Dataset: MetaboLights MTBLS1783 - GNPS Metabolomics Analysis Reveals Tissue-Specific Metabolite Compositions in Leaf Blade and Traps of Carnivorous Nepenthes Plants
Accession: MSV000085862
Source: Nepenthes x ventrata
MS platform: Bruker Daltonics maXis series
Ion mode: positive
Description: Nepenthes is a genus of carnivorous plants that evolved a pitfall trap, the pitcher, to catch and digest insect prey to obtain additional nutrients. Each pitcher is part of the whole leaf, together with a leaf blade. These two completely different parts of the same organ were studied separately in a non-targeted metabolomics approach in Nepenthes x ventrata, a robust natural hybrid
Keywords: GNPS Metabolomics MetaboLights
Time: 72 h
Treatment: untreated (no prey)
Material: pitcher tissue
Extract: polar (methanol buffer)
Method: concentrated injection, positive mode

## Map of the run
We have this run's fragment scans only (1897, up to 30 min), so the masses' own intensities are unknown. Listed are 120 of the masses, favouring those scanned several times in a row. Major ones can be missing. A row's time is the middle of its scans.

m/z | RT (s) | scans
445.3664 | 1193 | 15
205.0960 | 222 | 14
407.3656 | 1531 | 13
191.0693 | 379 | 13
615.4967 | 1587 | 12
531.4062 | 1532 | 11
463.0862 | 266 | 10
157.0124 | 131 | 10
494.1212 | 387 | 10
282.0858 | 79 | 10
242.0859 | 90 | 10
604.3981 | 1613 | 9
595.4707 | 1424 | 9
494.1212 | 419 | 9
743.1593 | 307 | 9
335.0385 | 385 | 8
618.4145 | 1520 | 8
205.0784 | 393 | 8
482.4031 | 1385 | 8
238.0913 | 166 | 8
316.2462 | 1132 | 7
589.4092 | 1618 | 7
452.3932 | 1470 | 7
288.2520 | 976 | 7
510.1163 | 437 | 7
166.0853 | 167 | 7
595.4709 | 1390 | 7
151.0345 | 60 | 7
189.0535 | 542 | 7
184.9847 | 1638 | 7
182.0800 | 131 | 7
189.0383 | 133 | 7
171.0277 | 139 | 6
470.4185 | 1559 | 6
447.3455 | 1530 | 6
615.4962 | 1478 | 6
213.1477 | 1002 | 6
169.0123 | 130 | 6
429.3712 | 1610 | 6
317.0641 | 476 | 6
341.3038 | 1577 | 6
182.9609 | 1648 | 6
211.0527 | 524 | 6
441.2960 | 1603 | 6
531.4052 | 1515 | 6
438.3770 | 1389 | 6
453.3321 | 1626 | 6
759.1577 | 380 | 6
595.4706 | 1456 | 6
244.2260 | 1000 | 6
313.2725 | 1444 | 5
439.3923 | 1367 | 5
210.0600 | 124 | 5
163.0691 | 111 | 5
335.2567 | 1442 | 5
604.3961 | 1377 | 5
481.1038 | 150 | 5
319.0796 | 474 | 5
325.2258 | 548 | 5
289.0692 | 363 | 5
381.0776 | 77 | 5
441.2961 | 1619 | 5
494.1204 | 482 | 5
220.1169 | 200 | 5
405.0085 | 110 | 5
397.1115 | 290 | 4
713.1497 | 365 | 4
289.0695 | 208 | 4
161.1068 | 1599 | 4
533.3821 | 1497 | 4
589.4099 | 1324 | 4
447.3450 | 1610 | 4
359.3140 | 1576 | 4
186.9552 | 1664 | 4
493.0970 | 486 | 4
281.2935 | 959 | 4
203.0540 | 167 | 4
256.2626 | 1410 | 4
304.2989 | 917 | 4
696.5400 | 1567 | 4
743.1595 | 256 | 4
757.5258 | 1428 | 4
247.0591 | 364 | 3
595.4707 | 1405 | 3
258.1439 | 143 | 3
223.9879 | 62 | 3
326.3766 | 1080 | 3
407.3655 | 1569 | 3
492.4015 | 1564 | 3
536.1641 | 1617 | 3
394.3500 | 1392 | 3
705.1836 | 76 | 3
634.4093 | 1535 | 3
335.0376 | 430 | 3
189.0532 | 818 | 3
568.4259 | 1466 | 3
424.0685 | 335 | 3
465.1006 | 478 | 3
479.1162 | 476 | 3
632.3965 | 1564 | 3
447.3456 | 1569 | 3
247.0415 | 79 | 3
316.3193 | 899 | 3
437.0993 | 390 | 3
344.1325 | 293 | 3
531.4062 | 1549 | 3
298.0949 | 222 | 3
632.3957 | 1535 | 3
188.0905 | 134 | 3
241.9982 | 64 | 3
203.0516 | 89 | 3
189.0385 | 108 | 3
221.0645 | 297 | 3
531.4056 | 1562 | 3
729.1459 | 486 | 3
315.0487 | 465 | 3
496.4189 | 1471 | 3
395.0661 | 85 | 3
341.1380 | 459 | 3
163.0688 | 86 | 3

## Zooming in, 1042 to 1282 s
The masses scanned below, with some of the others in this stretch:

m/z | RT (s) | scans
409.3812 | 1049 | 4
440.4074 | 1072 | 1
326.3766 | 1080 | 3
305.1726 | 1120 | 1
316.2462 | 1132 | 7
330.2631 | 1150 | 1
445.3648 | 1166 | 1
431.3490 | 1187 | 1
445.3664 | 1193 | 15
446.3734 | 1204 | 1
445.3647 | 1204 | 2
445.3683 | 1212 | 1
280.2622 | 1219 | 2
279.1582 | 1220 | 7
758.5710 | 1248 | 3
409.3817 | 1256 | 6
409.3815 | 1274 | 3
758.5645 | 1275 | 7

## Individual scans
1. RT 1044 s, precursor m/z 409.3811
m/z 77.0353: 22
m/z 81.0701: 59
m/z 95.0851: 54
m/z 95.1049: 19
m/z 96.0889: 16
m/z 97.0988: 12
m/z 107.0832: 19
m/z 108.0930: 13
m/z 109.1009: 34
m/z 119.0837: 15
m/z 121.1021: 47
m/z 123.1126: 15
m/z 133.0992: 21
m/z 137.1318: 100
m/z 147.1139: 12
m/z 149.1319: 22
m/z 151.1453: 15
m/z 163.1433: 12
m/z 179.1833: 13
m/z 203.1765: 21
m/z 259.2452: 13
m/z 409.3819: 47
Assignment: The ion is C30H49+.

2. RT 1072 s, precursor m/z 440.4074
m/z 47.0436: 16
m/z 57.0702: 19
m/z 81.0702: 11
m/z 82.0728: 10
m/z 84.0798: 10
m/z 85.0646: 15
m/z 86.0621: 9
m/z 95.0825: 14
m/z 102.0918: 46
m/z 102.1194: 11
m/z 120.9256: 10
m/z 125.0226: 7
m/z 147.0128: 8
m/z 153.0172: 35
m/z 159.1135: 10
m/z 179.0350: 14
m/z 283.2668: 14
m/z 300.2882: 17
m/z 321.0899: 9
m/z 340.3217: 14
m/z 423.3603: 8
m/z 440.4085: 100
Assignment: Ion formula probably C27H54NO3+.

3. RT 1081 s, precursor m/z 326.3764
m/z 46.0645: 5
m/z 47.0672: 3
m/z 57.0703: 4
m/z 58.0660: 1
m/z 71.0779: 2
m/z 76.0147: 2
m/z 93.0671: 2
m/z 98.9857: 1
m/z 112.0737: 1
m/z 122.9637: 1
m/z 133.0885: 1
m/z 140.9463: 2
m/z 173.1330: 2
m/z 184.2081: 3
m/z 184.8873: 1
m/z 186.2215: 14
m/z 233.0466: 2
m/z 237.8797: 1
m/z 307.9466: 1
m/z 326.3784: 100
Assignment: Tentatively Didecyl-dimethylammonium, CCCCCCCCCC[N+](C)(C)CCCCCCCCCC or a related isomer (C22H48N, [M]+).
Peaks: 326.3784 C22H48N+ (precursor); 186.2215 C12H28N+; 58.0660 C3H8N+; 57.0703 C4H9+; 46.0645 C2H8N+
Candidates for C22H48N [M]+, with the chance of each: Didecyl-dimethylammonium, CCCCCCCCCC[N+](C)(C)CCCCCCCCCC (0.42); other (0.58)

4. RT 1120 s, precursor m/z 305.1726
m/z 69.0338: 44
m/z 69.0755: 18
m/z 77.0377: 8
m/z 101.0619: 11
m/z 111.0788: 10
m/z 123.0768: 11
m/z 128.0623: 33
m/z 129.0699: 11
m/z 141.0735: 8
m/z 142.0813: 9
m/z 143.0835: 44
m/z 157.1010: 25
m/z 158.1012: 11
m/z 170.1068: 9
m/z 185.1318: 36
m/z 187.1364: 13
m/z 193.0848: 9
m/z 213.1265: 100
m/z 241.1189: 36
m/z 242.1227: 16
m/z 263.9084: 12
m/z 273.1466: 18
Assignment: The ion is C18H25O4+. This scan alone may not settle the call.
Peaks: 273.1466 C17H21O3+ (CH4O lost); 213.1265 C15H17O+ (C3H8O3 lost); 193.0848 C11H13O3+; 185.1318 C14H17+; 157.1010 C12H13+; 129.0699 C10H9+; 128.0623 C10H8+•; 77.0377 C6H5+; 69.0338 C4H5O+

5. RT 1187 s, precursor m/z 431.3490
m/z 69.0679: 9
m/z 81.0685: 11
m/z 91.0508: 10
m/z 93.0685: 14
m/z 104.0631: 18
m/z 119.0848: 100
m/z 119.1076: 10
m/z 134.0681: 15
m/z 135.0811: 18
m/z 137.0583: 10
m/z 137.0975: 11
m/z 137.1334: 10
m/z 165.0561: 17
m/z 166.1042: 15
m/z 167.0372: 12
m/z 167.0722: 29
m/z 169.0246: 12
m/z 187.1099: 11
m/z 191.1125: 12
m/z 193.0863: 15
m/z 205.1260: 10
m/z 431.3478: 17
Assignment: The ion is C28H47O3+. This scan alone may not settle the call.

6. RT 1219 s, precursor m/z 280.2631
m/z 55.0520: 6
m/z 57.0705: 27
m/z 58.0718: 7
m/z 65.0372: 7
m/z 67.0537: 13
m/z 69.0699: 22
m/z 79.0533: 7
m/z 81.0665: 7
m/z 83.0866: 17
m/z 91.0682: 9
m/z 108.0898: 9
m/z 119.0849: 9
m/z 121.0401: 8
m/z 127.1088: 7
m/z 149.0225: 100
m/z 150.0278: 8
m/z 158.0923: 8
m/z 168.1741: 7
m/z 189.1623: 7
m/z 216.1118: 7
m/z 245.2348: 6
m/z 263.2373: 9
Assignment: Ion formula probably C18H34NO+. Some main peaks are unassigned, so the spectrum may be mixed.

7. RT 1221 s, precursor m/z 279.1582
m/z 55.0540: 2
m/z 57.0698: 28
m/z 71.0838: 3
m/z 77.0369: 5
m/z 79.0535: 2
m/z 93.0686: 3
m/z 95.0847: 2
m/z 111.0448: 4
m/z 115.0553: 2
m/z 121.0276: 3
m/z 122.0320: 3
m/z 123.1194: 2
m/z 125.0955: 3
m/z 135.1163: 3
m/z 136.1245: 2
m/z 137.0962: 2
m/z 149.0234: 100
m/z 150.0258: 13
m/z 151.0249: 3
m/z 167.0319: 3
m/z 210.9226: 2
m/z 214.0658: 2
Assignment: C16H23O4+; most likely C16H22O4 as [M+H]+. No structure assigned.
Peaks: 149.0234 C8H5O3+; 111.0448 C6H7O2+; 57.0698 C4H9+
Candidates for C16H22O4 [M+H]+, with the chance of each: Octyl hydrogen phthalate, CCCCCCCCOC(=O)c1ccccc1C(=O)O (0.29); MEHP, CCCCC(CC)COC(=O)c1ccccc1C(=O)O (0.12); Dibutyl phthalate, CCCCOC(=O)c1ccccc1C(=O)OCCCC (0.06); Diisobutyl phthalate, CC(C)COC(=O)c1ccccc1C(=O)OCC(C)C (0.05); Isooctyl hydrogen phthalate, CC(C)CCCCCOC(=O)c1ccccc1C(=O)O (0.05); other (0.43)

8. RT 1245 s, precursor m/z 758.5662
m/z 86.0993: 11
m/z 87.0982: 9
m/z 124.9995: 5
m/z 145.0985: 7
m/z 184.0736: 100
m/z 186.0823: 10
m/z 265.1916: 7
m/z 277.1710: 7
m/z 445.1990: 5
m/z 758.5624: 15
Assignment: [M+H]+ of PC 34:2, C42H80NO8P (rule-based lipid annotation).
Peaks: 758.5624 C42H81NO8P+ (precursor); 265.1916 C13H30O3P+; 184.0736 C5H15NO4P+; 124.9995 C2H6O4P+

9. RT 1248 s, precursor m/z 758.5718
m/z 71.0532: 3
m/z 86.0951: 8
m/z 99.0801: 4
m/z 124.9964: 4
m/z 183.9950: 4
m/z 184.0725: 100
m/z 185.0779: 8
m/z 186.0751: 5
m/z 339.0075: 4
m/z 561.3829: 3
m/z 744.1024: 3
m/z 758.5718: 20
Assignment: C42H81NO8P+; most likely C42H80NO8P as [M+H]+. No structure assigned.
Peaks: 758.5718 C42H81NO8P+ (precursor); 184.0725 C5H15NO4P+

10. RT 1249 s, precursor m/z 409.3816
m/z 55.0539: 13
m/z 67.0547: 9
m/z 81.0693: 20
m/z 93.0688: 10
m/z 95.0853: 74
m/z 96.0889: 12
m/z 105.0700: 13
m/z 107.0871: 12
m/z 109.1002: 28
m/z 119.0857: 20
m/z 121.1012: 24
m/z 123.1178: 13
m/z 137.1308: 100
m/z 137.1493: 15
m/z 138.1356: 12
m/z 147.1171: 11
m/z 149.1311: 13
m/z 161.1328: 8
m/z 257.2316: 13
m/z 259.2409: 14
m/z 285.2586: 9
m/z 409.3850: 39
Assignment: The ion is C30H49+.
Peaks: 409.3850 C30H49+ (precursor); 285.2586 C21H33+; 259.2409 C19H31+; 161.1328 C12H17+; 147.1171 C11H15+; 121.1012 C9H13+; 119.0857 C9H11+; 109.1002 C8H13+; 105.0700 C8H9+; 95.0853 C7H11+; 93.0688 C7H9+; 81.0693 C6H9+; 67.0547 C5H7+; 55.0539 C4H7+

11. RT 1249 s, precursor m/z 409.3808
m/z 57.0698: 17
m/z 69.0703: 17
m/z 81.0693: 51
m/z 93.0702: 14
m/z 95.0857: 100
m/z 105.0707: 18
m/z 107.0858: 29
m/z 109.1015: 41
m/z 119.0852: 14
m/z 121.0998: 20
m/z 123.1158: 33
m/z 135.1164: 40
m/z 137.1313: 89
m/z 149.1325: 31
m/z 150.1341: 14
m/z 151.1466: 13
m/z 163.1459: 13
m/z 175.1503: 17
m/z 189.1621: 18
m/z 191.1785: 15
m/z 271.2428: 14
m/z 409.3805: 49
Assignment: The ion is C30H49+.
Peaks: 409.3805 C30H49+ (precursor); 271.2428 C20H31+; 191.1785 C14H23+; 149.1325 C11H17+; 137.1313 C10H17+; 135.1164 C10H15+; 123.1158 C9H15+; 119.0852 C9H11+; 109.1015 C8H13+; 107.0858 C8H11+; 105.0707 C8H9+; 95.0857 C7H11+; 93.0702 C7H9+; 81.0693 C6H9+; 69.0703 C5H9+; 57.0698 C4H9+

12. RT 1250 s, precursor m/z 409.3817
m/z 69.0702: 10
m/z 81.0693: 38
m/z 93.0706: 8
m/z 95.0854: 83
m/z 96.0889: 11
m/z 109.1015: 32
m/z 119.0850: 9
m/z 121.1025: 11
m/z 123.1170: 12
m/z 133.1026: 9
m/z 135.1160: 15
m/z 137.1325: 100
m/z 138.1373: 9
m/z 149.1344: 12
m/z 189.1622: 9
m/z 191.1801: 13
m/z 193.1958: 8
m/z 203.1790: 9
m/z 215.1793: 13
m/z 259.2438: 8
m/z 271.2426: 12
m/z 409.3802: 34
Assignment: The ion is C30H49+.
Peaks: 409.3802 C30H49+ (precursor); 271.2426 C20H31+; 215.1793 C16H23+; 203.1790 C15H23+; 193.1958 C14H25+; 191.1801 C14H23+; 189.1622 C14H21+; 137.1325 C10H17+; 135.1160 C10H15+; 123.1170 C9H15+; 119.0850 C9H11+; 109.1015 C8H13+; 95.0854 C7H11+; 93.0706 C7H9+; 81.0693 C6H9+; 69.0702 C5H9+

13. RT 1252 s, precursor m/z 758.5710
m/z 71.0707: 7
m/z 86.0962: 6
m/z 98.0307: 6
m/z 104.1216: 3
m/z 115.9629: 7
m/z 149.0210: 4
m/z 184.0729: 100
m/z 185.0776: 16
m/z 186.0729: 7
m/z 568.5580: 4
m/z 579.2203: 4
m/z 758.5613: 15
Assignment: Probably PC 34:2, C42H80NO8P, as [M+H]+. This scan alone may not settle the call.
Peaks: 758.5613 C42H81NO8P+ (precursor); 184.0729 C5H15NO4P+; 86.0962 C5H12N+

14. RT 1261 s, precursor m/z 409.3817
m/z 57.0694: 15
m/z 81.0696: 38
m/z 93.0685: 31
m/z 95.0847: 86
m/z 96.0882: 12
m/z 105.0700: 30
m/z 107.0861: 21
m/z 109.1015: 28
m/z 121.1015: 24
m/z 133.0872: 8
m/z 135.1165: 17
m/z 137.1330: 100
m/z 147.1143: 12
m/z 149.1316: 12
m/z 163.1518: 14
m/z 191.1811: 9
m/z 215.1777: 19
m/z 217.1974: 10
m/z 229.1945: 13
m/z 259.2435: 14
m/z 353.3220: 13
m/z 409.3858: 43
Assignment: The ion is C30H49+.
Peaks: 409.3858 C30H49+ (precursor); 353.3220 C26H41+ (C4H8 lost); 229.1945 C17H25+; 215.1777 C16H23+; 149.1316 C11H17+; 137.1330 C10H17+; 135.1165 C10H15+; 121.1015 C9H13+; 109.1015 C8H13+; 107.0861 C8H11+; 105.0700 C8H9+; 95.0847 C7H11+; 81.0696 C6H9+; 57.0694 C4H9+

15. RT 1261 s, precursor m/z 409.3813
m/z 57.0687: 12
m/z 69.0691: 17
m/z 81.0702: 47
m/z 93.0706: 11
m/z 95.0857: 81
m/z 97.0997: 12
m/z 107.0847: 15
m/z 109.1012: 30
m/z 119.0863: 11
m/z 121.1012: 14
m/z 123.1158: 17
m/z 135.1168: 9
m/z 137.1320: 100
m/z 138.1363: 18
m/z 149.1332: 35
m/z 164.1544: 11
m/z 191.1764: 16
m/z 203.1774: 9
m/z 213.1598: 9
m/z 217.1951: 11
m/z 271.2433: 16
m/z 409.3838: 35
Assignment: The ion is C30H49+.
Peaks: 409.3838 C30H49+ (precursor); 271.2433 C20H31+; 217.1951 C16H25+; 149.1332 C11H17+; 137.1320 C10H17+; 135.1168 C10H15+; 123.1158 C9H15+; 121.1012 C9H13+; 119.0863 C9H11+; 109.1012 C8H13+; 107.0847 C8H11+; 95.0857 C7H11+; 93.0706 C7H9+; 81.0702 C6H9+; 69.0691 C5H9+; 57.0687 C4H9+

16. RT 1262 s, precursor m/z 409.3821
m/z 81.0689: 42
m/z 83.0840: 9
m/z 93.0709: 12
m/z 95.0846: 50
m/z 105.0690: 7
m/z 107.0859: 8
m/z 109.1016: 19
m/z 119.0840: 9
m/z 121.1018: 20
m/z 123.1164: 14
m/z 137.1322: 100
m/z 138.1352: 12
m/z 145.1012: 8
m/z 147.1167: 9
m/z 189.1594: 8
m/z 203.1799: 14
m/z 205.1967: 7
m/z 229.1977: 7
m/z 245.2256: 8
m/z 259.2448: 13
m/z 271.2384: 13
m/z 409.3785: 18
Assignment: The ion is C30H49+.
Peaks: 409.3785 C30H49+ (precursor); 245.2256 C18H29+; 203.1799 C15H23+; 147.1167 C11H15+; 145.1012 C11H13+; 137.1322 C10H17+; 123.1164 C9H15+; 121.1018 C9H13+; 109.1016 C8H13+; 107.0859 C8H11+; 105.0690 C8H9+; 95.0846 C7H11+; 81.0689 C6H9+

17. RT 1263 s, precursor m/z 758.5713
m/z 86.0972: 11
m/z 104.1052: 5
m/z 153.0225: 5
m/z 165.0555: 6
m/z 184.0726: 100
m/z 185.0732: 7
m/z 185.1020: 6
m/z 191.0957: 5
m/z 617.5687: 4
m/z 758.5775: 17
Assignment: C42H81NO8P+; most likely C42H80NO8P as [M+H]+. No structure assigned.
Peaks: 184.0726 C5H15NO4P+; 86.0972 C5H12N+

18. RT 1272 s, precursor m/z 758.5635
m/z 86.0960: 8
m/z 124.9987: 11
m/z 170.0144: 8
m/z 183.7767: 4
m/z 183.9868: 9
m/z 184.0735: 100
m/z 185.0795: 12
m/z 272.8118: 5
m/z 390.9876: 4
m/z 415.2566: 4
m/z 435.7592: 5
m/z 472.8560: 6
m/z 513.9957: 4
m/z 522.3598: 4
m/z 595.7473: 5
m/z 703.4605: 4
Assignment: Level 3: PC 34:2 | C42H80NO8P | [M+H]+.
Peaks: 184.0735 C5H15NO4P+; 124.9987 C2H6O4P+; 86.0960 C5H12N+

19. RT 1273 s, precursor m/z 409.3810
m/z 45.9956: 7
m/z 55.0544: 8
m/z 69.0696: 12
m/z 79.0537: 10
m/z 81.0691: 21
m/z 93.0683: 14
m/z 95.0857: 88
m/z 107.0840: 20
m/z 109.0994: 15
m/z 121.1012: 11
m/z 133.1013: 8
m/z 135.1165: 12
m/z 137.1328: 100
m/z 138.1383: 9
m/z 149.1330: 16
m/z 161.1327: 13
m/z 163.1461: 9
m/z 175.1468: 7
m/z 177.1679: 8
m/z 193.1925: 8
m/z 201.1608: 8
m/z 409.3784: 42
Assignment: The ion is C30H49+.
Peaks: 409.3784 C30H49+ (precursor); 175.1468 C13H19+; 161.1327 C12H17+; 149.1330 C11H17+; 137.1328 C10H17+; 135.1165 C10H15+; 133.1013 C10H13+; 121.1012 C9H13+; 95.0857 C7H11+; 81.0691 C6H9+; 79.0537 C6H7+; 69.0696 C5H9+; 55.0544 C4H7+

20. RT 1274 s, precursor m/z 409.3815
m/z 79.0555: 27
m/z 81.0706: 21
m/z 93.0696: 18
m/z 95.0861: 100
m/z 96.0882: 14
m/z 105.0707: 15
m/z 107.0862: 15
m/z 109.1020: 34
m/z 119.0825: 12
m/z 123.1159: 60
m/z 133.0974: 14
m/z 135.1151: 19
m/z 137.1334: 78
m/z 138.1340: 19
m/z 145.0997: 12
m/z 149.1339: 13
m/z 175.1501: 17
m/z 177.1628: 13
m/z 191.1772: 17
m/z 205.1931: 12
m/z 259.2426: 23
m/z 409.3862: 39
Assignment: The ion is C30H49+. This scan alone may not settle the call.
Peaks: 409.3862 C30H49+ (precursor); 259.2426 C19H31+; 177.1628 C13H21+; 123.1159 C9H15+; 109.1020 C8H13+; 107.0862 C8H11+; 105.0707 C8H9+; 95.0861 C7H11+; 93.0696 C7H9+; 81.0706 C6H9+
Candidates for C30H50O [M+H-H2O]+, with the chance of each: 3-Epilupeol, C=C(C)C1CCC2(C)CCC3(C)C(CCC4C5(C)CCC(O)C(C)(C)C5CCC43C)C12 (0.19); other (0.81)

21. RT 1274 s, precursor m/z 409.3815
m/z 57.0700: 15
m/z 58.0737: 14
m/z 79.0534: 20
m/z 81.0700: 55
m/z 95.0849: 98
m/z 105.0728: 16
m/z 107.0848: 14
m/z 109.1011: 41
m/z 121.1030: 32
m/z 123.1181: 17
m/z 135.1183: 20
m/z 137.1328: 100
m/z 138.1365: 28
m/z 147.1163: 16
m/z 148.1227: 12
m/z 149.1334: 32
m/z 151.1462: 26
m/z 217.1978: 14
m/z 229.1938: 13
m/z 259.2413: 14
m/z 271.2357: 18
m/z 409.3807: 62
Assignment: The ion is C30H49+.
Peaks: 409.3807 C30H49+ (precursor); 259.2413 C19H31+; 229.1938 C17H25+; 147.1163 C11H15+; 137.1328 C10H17+; 109.1011 C8H13+; 107.0848 C8H11+; 95.0849 C7H11+; 81.0700 C6H9+; 79.0534 C6H7+; 57.0700 C4H9+

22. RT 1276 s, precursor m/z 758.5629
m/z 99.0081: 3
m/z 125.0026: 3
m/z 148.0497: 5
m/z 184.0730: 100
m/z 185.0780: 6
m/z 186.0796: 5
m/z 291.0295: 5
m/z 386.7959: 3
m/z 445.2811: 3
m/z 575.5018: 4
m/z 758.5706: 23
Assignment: phosphatidylcholine; PC 34:2; C42H80NO8P; [M+H]+. Sum composition; the individual chains are not resolved.
Peaks: 758.5706 C42H81NO8P+ (precursor); 184.0730 C5H15NO4P+

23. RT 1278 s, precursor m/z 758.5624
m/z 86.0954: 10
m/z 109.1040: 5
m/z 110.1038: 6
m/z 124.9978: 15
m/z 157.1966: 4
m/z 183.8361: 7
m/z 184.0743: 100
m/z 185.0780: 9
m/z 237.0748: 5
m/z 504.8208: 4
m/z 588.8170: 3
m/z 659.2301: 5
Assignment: phosphatidylcholine; PC 34:2; C42H80NO8P; [M+H]+. Sum composition; the individual chains are not resolved.
Peaks: 237.0748 C12H13O5+; 86.0954 C5H12N+

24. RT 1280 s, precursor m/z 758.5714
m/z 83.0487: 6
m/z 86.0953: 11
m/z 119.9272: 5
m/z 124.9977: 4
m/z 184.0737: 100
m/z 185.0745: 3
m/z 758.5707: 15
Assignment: Ion formula probably C42H81NO8P+. This scan alone may not settle the call.
Peaks: 758.5707 C42H81NO8P+ (precursor); 184.0737 C5H15NO4P+; 86.0953 C5H12N+; 83.0487 C5H7O+

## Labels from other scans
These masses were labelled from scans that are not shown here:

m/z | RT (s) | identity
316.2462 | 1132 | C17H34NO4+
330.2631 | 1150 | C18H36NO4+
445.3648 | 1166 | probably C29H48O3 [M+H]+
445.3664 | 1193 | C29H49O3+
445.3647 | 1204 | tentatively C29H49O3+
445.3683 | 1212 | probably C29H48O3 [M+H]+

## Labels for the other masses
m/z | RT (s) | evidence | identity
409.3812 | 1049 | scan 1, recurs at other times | probably C30H49+ (perhaps background, or a peak's tail)
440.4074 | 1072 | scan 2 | tentatively C27H54NO3+
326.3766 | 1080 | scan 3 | tentatively Didecyl-dimethylammonium or an isomer, C22H48N [M]+, usually a lab contaminant
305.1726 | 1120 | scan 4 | probably C18H25O4+
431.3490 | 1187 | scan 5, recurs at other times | probably C28H47O3+ (perhaps background, or a peak's tail)
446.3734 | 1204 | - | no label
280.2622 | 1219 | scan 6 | tentatively C18H34NO+ (the spectrum may be mixed)
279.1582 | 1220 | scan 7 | probably C16H22O4 [M+H]+
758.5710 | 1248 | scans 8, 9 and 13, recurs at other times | PC 34:2, C42H80NO8P [M+H]+ (perhaps background, or a peak's tail)
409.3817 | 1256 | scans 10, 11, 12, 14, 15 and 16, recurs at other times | C30H49+ (perhaps background, or a peak's tail)
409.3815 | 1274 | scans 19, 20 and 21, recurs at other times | C30H49+ (perhaps background, or a peak's tail)
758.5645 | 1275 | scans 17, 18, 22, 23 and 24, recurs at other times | PC 34:2, C42H80NO8P [M+H]+ (perhaps background, or a peak's tail)